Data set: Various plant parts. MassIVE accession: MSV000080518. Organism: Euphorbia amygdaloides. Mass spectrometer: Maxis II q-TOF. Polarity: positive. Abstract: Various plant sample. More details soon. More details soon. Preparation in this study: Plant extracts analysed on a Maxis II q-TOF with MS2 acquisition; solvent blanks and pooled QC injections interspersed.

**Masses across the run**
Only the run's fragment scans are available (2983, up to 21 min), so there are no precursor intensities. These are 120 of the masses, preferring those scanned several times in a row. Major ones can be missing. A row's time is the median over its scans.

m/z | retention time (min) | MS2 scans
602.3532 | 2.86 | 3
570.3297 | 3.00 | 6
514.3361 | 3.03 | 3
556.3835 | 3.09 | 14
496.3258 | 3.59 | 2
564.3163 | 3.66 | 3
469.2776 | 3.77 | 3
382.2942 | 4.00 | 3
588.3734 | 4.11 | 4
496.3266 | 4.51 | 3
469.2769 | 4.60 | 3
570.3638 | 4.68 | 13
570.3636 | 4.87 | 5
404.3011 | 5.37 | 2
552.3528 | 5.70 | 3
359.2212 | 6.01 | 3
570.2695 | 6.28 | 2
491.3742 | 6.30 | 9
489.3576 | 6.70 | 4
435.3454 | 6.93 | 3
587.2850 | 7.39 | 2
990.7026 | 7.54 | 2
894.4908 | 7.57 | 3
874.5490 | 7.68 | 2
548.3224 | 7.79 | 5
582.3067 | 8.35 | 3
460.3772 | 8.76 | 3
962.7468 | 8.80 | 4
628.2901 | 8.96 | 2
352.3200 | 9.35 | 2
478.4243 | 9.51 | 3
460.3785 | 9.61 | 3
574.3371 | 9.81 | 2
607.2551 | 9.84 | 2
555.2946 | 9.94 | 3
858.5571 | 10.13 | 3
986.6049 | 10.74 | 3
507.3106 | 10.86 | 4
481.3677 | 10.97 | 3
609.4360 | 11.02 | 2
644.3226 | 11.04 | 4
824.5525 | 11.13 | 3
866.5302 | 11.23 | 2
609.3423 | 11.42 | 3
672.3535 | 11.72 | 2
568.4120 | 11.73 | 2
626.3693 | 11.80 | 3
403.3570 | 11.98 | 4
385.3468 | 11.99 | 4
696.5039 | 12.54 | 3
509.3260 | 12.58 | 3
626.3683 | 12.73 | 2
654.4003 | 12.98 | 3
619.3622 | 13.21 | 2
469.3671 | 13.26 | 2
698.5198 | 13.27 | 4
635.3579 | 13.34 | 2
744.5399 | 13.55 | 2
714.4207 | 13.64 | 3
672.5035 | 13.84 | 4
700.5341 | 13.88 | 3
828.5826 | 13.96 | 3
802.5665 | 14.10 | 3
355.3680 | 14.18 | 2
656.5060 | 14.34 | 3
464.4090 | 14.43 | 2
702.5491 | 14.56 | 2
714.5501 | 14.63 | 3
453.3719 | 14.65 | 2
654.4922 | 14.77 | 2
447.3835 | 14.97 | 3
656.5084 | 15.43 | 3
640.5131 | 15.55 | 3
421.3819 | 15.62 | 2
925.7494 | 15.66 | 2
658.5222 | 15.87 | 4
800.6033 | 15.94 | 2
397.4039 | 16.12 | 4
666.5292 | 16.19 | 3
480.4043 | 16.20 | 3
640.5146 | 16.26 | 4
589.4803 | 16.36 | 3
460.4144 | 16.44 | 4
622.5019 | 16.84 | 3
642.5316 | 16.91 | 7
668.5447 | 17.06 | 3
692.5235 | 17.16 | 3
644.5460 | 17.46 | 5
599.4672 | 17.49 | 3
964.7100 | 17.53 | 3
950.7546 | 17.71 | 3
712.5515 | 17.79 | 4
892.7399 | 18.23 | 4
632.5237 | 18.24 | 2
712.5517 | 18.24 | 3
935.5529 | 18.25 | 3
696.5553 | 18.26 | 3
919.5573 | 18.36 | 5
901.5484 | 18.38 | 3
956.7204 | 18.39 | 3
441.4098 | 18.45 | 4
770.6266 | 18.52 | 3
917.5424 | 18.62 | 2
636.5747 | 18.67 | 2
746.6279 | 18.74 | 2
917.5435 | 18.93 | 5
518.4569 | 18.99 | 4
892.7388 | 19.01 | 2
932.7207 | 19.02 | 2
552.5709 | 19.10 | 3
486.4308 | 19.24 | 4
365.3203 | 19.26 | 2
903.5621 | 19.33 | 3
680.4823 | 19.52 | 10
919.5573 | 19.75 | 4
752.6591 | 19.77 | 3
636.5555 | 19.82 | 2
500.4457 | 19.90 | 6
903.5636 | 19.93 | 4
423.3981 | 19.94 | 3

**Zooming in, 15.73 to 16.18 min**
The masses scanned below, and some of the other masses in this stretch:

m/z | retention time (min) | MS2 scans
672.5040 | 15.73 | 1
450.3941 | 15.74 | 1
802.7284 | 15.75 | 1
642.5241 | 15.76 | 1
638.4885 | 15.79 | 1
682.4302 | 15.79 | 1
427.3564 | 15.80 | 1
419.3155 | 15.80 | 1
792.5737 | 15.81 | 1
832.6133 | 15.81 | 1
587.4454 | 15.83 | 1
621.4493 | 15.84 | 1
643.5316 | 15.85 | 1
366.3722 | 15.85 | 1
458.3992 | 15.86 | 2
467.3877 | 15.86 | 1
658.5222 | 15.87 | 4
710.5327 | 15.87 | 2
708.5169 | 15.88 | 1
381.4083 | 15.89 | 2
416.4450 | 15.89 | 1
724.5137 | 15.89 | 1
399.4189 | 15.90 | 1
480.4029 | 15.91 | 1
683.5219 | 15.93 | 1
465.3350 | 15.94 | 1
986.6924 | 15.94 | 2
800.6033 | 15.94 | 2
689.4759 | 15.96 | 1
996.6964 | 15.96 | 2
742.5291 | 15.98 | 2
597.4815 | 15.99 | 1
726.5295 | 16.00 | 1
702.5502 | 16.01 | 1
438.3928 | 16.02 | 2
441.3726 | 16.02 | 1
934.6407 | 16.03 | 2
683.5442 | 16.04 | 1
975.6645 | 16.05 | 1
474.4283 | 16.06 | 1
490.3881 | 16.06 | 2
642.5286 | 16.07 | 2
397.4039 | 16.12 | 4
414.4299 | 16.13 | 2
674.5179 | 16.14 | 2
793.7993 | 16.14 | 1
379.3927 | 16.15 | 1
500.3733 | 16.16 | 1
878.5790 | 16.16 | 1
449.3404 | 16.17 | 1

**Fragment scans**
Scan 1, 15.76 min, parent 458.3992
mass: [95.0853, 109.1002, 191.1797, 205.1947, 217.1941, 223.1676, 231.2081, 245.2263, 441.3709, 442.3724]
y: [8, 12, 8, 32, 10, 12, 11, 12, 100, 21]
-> The ion is C30H52NO2+.
Assigned peaks: 95.0853 C7H11+; 109.1002 C8H13+; 205.1947 C15H25+; 217.1941 C16H25+; 223.1676 C14H23O2+; 441.3709 C30H49O2+ loss of NH3

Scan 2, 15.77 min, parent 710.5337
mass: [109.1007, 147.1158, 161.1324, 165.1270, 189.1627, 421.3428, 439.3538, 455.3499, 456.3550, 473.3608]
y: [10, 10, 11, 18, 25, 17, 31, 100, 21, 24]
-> Fragments with one fitting formula: 165.1270 C11H17O+, 147.1158 C11H15+, 109.1007 C8H13+. No confident formula. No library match.

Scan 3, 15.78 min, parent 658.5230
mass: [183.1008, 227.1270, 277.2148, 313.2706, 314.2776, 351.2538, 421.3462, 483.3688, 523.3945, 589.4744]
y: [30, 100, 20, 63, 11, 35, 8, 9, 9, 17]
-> Tentative composition C37H72NO8+. This scan alone may not settle the call.
Assigned peaks: 183.1008 C10H15O3+; 227.1270 C12H19O4+; 277.2148 C18H29O2+; 313.2706 C19H37O3+; 351.2538 C24H33NO+•

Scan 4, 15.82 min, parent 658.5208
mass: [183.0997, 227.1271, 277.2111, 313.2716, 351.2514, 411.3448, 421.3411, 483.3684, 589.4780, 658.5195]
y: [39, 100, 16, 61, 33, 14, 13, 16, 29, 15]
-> Tentative composition C37H72NO8+. This scan alone may not settle the call.
Assigned peaks: 183.0997 C10H15O3+; 227.1271 C12H19O4+; 313.2716 C19H37O3+; 351.2514 C21H35O4+; 411.3448 C25H47O4+; 658.5195 precursor

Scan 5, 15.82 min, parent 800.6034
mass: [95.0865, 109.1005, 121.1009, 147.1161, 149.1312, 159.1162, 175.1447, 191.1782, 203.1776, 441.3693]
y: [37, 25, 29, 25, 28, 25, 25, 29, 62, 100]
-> Tentative composition C48H82NO8+.
Assigned peaks: 109.1005 C8H13+; 147.1161 C11H15+; 149.1312 C11H17+; 159.1162 C12H15+; 191.1782 C14H23+; 203.1776 C15H23+; 441.3693 C30H49O2+

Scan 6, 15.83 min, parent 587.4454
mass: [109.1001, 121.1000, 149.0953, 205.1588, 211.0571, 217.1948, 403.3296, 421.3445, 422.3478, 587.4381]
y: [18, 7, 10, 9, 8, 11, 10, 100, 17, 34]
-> Fragments with one fitting formula: 149.0953 C10H13O+, 109.1001 C8H13+. No confident formula. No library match.

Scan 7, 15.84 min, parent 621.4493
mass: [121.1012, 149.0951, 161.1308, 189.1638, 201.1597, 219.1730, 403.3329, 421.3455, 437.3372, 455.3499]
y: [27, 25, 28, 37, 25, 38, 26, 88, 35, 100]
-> No confident formula. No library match.

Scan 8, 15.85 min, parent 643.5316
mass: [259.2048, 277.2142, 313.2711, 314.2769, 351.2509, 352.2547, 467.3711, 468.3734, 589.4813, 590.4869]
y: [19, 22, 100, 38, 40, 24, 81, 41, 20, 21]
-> Tentative composition C37H72NO7+. The selected precursor is its M+1 isotope peak.

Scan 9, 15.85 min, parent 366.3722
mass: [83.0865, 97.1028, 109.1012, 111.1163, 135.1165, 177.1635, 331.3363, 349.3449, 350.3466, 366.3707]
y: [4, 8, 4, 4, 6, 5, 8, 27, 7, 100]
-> A weak lead: FA 24:1 amide, C24H47NO, [M+H]+. This scan alone may not settle the call.
Assigned peaks: 109.1012 C8H13+; 111.1163 C8H15+; 135.1165 C10H15+; 177.1635 C13H21+; 349.3449 C24H45O+ loss of NH3; 366.3707 precursor

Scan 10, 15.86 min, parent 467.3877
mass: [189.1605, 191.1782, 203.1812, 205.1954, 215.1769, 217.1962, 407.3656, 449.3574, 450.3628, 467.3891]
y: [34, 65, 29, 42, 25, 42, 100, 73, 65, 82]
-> Mass differences fit C2H4O2 to 407.3656. No confident formula. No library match.

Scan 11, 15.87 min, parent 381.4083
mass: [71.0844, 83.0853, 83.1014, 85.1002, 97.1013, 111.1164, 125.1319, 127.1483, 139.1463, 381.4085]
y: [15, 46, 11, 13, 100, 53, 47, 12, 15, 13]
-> The ion is C26H53O+. This ion alone may not settle the call.
Assigned peaks: 71.0844 C5H11+; 83.0853 C6H11+; 85.1002 C6H13+; 97.1013 C7H13+; 111.1164 C8H15+; 125.1319 C9H17+; 127.1483 C9H19+; 381.4085 precursor

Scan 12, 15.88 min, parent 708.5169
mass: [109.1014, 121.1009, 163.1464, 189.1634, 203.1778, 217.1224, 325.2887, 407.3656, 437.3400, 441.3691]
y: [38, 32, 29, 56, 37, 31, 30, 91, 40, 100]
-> Tentative composition C44H70NO6+.
Assigned peaks: 109.1014 C8H13+; 163.1464 C12H19+; 189.1634 C14H21+; 203.1778 C15H23+; 325.2887 C24H37+; 407.3656 C30H47+; 437.3400 C30H45O2+; 441.3691 C30H49O2+

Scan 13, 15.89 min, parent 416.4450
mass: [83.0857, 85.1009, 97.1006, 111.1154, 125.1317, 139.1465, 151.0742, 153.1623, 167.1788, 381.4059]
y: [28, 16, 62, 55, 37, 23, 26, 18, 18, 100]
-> C26H58NO2+; most likely C26H54O2 as [M+NH4]+. No structure assigned. Class: Fatty Acyls.
Assigned peaks: 83.0857 C6H11+; 85.1009 C6H13+; 97.1006 C7H13+; 111.1154 C8H15+; 125.1317 C9H17+; 139.1465 C10H19+; 153.1623 C11H21+; 167.1788 C12H23+; 381.4059 C26H53O+ loss of H2O + NH3

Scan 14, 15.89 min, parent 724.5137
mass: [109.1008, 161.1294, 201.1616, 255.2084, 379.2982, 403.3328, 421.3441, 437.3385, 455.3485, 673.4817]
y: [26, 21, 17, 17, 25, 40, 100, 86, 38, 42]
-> Tentative composition C44H70NO7+.
Assigned peaks: 109.1008 C8H13+; 255.2084 C19H27+; 379.2982 C27H39O+; 403.3328 C30H43+; 421.3441 C30H45O+; 437.3385 C30H45O2+; 455.3485 C30H47O3+

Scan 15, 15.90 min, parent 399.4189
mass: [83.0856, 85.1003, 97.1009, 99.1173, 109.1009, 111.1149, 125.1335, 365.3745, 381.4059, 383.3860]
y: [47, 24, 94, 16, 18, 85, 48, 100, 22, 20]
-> Elutes with scan 13, and the two masses fit one molecule, C26H54O2, as [M+NH4]+ there and [M+H]+ here. So this ion is probably C26H55O2+.
Structure candidates for C26H54O2 [M+H]+, most likely first: hexacosane-1,14-diol, CCCCCCCCCCCCC(O)CCCCCCCCCCCCCO, p=0.07; hexacosane-1,13-diol, CCCCCCCCCCCCCC(O)CCCCCCCCCCCCO, p=0.06; CCCCCCCCCCCCCCC(O)CCCCCCCCCCCO, p=0.05; hexacosane-1,16-diol, CCCCCCCCCCC(O)CCCCCCCCCCCCCCCO, p=0.04; 1,26-Hexacosanediol, OCCCCCCCCCCCCCCCCCCCCCCCCCCO, p=0.04; other, p=0.74
Assigned peaks: 83.0856 C6H11+; 85.1003 C6H13+; 97.1009 C7H13+; 109.1009 C8H13+; 365.3745 C25H49O+; 381.4059 C26H53O+ loss of H2O; 383.3860 C25H51O2+ loss of CH4

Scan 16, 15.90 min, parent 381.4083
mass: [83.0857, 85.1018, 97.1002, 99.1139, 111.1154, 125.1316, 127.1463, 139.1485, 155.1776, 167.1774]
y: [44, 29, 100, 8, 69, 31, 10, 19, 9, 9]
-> Appears at about the same time as scan 13, and the two masses fit one molecule, C26H54O2, as [M+NH4]+ there and [M+H-H2O]+ here. That would make the ion C26H53O+.
Assigned peaks: 83.0857 C6H11+; 97.1002 C7H13+; 111.1154 C8H15+; 125.1316 C9H17+; 155.1776 C11H23+

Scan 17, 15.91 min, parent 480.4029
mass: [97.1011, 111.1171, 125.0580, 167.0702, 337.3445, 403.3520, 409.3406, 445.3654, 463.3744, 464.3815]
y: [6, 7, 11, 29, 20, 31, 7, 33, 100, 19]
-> Mass differences fit NH3 to 463.3744, H2O + NH3 to 445.3654. Fragments with one fitting formula: 97.1011 C7H13+. No confident formula. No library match.

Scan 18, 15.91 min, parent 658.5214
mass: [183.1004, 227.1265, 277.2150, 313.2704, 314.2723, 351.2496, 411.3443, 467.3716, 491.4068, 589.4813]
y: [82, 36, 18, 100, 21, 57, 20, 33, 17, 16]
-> C37H72NO8+; most likely C37H68O8 as [M+NH4]+. No structure assigned. This scan alone may not settle the call.
Assigned peaks: 183.1004 C10H15O3+; 227.1265 C12H19O4+; 277.2150 C18H29O2+; 351.2496 C21H35O4+; 411.3443 C25H47O4+; 467.3716 C28H51O5+

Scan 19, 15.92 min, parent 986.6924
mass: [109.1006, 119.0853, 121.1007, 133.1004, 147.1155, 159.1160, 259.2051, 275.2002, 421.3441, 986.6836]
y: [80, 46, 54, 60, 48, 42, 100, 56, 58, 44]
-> Fragments with one fitting formula: 159.1160 C12H15+, 147.1155 C11H15+, 119.0853 C9H11+, 109.1006 C8H13+. No confident formula. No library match.

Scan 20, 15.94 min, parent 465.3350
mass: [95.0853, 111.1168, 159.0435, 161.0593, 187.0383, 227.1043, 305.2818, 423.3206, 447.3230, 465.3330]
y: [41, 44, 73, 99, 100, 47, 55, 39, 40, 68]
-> Level 4: C31H45O3+.
Assigned peaks: 95.0853 C7H11+; 111.1168 C8H15+; 159.0435 C10H7O2+; 161.0593 C10H9O2+; 187.0383 C11H7O3+; 227.1043 C15H15O2+; 305.2818 C21H37O+; 447.3230 C31H43O2+ loss of H2O; 465.3330 precursor

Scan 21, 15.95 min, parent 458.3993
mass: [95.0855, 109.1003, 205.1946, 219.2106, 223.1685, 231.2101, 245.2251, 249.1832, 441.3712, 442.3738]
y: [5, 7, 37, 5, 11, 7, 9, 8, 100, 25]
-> The ion is C30H52NO2+.
Assigned peaks: 95.0855 C7H11+; 109.1003 C8H13+; 205.1946 C15H25+; 219.2106 C16H27+; 223.1685 C14H23O2+; 231.2101 C17H27+; 245.2251 C18H29+; 249.1832 C16H25O2+; 441.3712 C30H49O2+ loss of NH3

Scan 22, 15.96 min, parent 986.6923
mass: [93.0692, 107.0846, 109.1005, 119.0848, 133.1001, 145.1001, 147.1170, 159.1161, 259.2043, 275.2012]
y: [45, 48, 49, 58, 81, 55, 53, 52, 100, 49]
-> Fragments with one fitting formula: 159.1161 C12H15+, 145.1001 C11H13+, 119.0848 C9H11+, 109.1005 C8H13+, 107.0846 C8H11+, 93.0692 C7H9+. No confident formula. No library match.

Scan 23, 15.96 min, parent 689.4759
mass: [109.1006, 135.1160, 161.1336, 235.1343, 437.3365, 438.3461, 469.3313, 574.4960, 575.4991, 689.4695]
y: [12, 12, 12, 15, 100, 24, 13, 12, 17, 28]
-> Fragments with one fitting formula: 135.1160 C10H15+, 109.1006 C8H13+. No confident formula. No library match.

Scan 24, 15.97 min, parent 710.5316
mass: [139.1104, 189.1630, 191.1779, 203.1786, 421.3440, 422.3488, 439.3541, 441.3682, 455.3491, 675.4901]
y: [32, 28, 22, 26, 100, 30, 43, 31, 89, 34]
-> Mass differences fit H2O + NH3 to 675.4901. No confident formula. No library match.

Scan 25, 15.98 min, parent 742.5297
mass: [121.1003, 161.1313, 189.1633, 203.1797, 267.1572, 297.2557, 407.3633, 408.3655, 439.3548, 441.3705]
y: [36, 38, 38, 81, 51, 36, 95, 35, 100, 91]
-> No confident formula. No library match.

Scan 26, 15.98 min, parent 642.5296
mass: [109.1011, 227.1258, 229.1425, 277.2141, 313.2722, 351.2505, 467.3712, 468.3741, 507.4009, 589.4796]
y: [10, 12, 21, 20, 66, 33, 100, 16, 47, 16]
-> Tentative composition C37H72NO7+.
Assigned peaks: 109.1011 C8H13+; 227.1258 C12H19O4+; 229.1425 C12H21O4+; 277.2141 C18H29O2+; 313.2722 C19H37O3+; 351.2505 C21H35O4+; 467.3712 C28H51O5+; 589.4796 C37H65O5+ loss of 2 H2O + NH3

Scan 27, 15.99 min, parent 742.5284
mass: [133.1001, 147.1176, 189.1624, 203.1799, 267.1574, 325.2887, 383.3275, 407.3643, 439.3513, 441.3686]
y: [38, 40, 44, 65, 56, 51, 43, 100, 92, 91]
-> No confident formula. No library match.

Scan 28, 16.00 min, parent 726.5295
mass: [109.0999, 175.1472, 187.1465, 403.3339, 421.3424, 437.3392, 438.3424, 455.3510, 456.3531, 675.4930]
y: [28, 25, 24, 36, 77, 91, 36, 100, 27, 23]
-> Tentative composition C44H72NO7+.
Assigned peaks: 109.0999 C8H13+; 175.1472 C13H19+; 187.1465 C14H19+; 403.3339 C30H43+; 421.3424 C30H45O+; 437.3392 C30H45O2+; 455.3510 C30H47O3+

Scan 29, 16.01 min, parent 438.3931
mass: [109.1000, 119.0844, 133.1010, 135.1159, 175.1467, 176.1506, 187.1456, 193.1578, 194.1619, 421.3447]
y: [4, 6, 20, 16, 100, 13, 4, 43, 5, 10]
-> C27H52NO3+; most likely C27H48O3 as [M+NH4]+. No structure assigned.
Assigned peaks: 109.1000 C8H13+; 119.0844 C9H11+; 135.1159 C10H15+; 175.1467 C13H19+; 193.1578 C13H21O+

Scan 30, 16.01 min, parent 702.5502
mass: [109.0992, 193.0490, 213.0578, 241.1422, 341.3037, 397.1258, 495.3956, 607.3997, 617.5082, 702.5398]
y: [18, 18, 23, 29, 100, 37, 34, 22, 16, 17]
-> No confident formula. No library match.

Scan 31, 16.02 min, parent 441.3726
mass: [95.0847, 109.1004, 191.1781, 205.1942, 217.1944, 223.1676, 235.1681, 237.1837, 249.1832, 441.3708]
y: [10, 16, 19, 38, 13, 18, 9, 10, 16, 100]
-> The ion is C30H49O2+.
Assigned peaks: 95.0847 C7H11+; 109.1004 C8H13+; 191.1781 C14H23+; 205.1942 C15H25+; 217.1944 C16H25+; 223.1676 C14H23O2+; 235.1681 C15H23O2+; 237.1837 C15H25O2+; 249.1832 C16H25O2+; 441.3708 precursor

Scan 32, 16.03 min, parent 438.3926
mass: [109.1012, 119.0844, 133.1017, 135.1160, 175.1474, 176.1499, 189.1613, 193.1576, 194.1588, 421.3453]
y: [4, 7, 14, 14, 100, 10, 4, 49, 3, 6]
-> C27H52NO3+; most likely C27H48O3 as [M+NH4]+. No structure assigned.
Assigned peaks: 109.1012 C8H13+; 119.0844 C9H11+; 135.1160 C10H15+; 175.1474 C13H19+; 193.1576 C13H21O+

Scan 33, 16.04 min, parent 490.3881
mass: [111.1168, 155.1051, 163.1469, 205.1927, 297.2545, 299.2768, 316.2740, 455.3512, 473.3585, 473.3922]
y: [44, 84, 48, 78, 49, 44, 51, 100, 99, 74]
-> C30H52NO4+; most likely C30H48O4 as [M+NH4]+. No structure assigned.
Structure candidates for C30H48O4 [M+NH4]+, most likely first: Salaspermic acid, CC1C2(O)CCC3C4(C)CCC5(C)C6CC(C)(C(=O)O)CCC6(C)CCC5(C)C4CCC13CO2, p=0.19; Wilfolic acid C, CC1C(=O)C(O)CC2C1(C)CCC1C2(C)CCC2(C)C3CC(C)(C(=O)O)CCC3(C)CCC12C, p=0.16; other, p=0.65
Assigned peaks: 111.1168 C8H15+; 155.1051 C9H15O2+; 163.1469 C12H19+; 316.2740 C22H36O+•; 455.3512 C30H47O3+ loss of H2O + NH3; 473.3585 C30H49O4+ loss of NH3

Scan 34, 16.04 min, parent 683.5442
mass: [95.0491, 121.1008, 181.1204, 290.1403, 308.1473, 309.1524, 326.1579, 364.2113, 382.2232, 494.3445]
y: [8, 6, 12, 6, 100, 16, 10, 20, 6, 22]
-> Fragments with one fitting formula: 95.0491 C6H7O+. No confident formula. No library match.

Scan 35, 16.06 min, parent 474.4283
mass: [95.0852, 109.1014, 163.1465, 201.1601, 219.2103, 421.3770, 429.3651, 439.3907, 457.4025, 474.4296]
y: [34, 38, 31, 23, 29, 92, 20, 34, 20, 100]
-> Tentative composition C31H56NO2+. This scan alone may not settle the call.

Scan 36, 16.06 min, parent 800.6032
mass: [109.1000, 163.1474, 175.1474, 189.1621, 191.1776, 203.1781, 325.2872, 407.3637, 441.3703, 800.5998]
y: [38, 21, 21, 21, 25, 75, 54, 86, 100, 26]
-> C48H82NO8+; most likely C48H78O8 as [M+NH4]+. No structure assigned.
Assigned peaks: 109.1000 C8H13+; 163.1474 C12H19+; 175.1474 C13H19+; 189.1621 C14H21+; 191.1776 C14H23+; 203.1781 C15H23+; 325.2872 C24H37+; 407.3637 C30H47+; 441.3703 C30H49O2+; 800.5998 precursor

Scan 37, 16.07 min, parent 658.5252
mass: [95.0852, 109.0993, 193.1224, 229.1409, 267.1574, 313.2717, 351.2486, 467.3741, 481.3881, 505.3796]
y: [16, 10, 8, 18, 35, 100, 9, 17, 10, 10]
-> Tentative composition C37H72NO8+.
Assigned peaks: 95.0852 C7H11+; 267.1574 C15H23O4+; 313.2717 C19H37O3+; 481.3881 C29H53O5+

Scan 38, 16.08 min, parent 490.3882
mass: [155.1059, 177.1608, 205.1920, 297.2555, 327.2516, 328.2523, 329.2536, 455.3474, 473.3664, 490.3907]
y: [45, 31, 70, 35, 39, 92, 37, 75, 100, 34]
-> Tentative composition C30H52NO4+.

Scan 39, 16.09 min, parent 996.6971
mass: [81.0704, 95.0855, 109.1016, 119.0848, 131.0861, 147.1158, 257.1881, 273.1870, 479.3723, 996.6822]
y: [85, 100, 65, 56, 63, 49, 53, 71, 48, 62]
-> Fragments with one fitting formula: 147.1158 C11H15+, 119.0848 C9H11+, 95.0855 C7H11+. No confident formula. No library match.

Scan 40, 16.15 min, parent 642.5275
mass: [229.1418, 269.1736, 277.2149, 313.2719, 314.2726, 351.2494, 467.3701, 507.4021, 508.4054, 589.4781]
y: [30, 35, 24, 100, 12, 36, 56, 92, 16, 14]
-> C37H72NO7+; most likely C37H68O7 as [M+NH4]+. No structure assigned.
Assigned peaks: 229.1418 C12H21O4+; 269.1736 C15H25O4+; 277.2149 C18H29O2+; 313.2719 C19H37O3+; 351.2494 C21H35O4+; 467.3701 C28H51O5+; 589.4781 C37H65O5+ loss of 2 H2O + NH3

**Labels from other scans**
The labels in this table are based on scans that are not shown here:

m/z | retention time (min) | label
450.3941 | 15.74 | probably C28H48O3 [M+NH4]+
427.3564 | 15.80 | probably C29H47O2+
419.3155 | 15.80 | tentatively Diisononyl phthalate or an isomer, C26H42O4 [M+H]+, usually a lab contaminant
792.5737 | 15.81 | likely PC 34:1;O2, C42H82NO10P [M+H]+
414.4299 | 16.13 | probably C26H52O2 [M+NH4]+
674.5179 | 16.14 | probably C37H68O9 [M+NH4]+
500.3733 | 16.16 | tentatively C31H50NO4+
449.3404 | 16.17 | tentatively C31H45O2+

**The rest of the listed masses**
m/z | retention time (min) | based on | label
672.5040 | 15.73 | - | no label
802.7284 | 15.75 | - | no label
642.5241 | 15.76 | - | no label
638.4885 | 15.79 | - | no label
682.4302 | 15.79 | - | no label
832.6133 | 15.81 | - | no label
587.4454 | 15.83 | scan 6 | no label
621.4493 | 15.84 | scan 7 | no label
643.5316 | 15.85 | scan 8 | perhaps an isotope peak of C37H72NO7+
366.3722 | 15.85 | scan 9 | tentatively FA 24:1 amide, C24H47NO [M+H]+, usually a lab contaminant
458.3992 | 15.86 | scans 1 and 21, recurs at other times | C30H52NO2+ (perhaps background, or a peak's tail)
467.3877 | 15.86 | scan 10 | no label
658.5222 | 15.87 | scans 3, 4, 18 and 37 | probably C37H68O8 [M+NH4]+
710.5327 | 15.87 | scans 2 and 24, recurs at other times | no label (perhaps background, or a peak's tail)
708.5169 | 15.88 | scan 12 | tentatively C44H70NO6+
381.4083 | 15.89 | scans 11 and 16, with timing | probably [M+H-H2O]+ of the molecule that gives 399.4189 (C26H54O2)
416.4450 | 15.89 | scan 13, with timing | probably [M+NH4]+ of the molecule that gives 399.4189 (C26H54O2)
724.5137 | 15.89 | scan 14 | tentatively C44H70NO7+
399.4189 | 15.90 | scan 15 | probably C26H54O2 [M+H]+
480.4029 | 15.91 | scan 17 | no label
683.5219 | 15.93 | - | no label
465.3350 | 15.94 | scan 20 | C31H45O3+
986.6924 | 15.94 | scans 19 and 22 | no label
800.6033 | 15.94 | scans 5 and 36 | probably C48H78O8 [M+NH4]+
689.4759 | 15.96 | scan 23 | no label
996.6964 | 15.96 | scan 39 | no label
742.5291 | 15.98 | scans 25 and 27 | no label
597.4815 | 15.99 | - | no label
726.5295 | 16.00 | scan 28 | tentatively C44H72NO7+
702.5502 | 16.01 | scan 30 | no label
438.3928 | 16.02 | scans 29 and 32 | probably C27H48O3 [M+NH4]+
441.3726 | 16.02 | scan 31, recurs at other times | C30H49O2+ (perhaps background, or a peak's tail)
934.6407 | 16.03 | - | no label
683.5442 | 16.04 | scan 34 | no label
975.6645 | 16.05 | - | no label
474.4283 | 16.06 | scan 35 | tentatively C31H56NO2+
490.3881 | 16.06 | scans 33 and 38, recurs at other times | probably C30H48O4 [M+NH4]+ (perhaps background, or a peak's tail)
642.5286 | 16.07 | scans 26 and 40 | probably C37H68O7 [M+NH4]+
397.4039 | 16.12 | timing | probably [M+H]+ of the molecule that gives 414.4299 (C26H52O2)
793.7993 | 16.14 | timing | probably [2M+H]+ of the molecule that gives 414.4299 (C26H52O2)
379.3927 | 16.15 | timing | probably [M+H-H2O]+ of the molecule that gives 414.4299 (C26H52O2)
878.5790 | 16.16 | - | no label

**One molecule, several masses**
- At 15.90 min, 3 masses probably come from one molecule, C26H54O2: 399.4189 [M+H]+, 416.4450 [M+NH4]+ and 381.4083 [M+H-H2O]+.
- At 16.13 min, 4 masses probably come from one molecule, C26H52O2: 414.4299 [M+NH4]+, 397.4039 [M+H]+, 379.3927 [M+H-H2O]+ and 793.7993 [2M+H]+.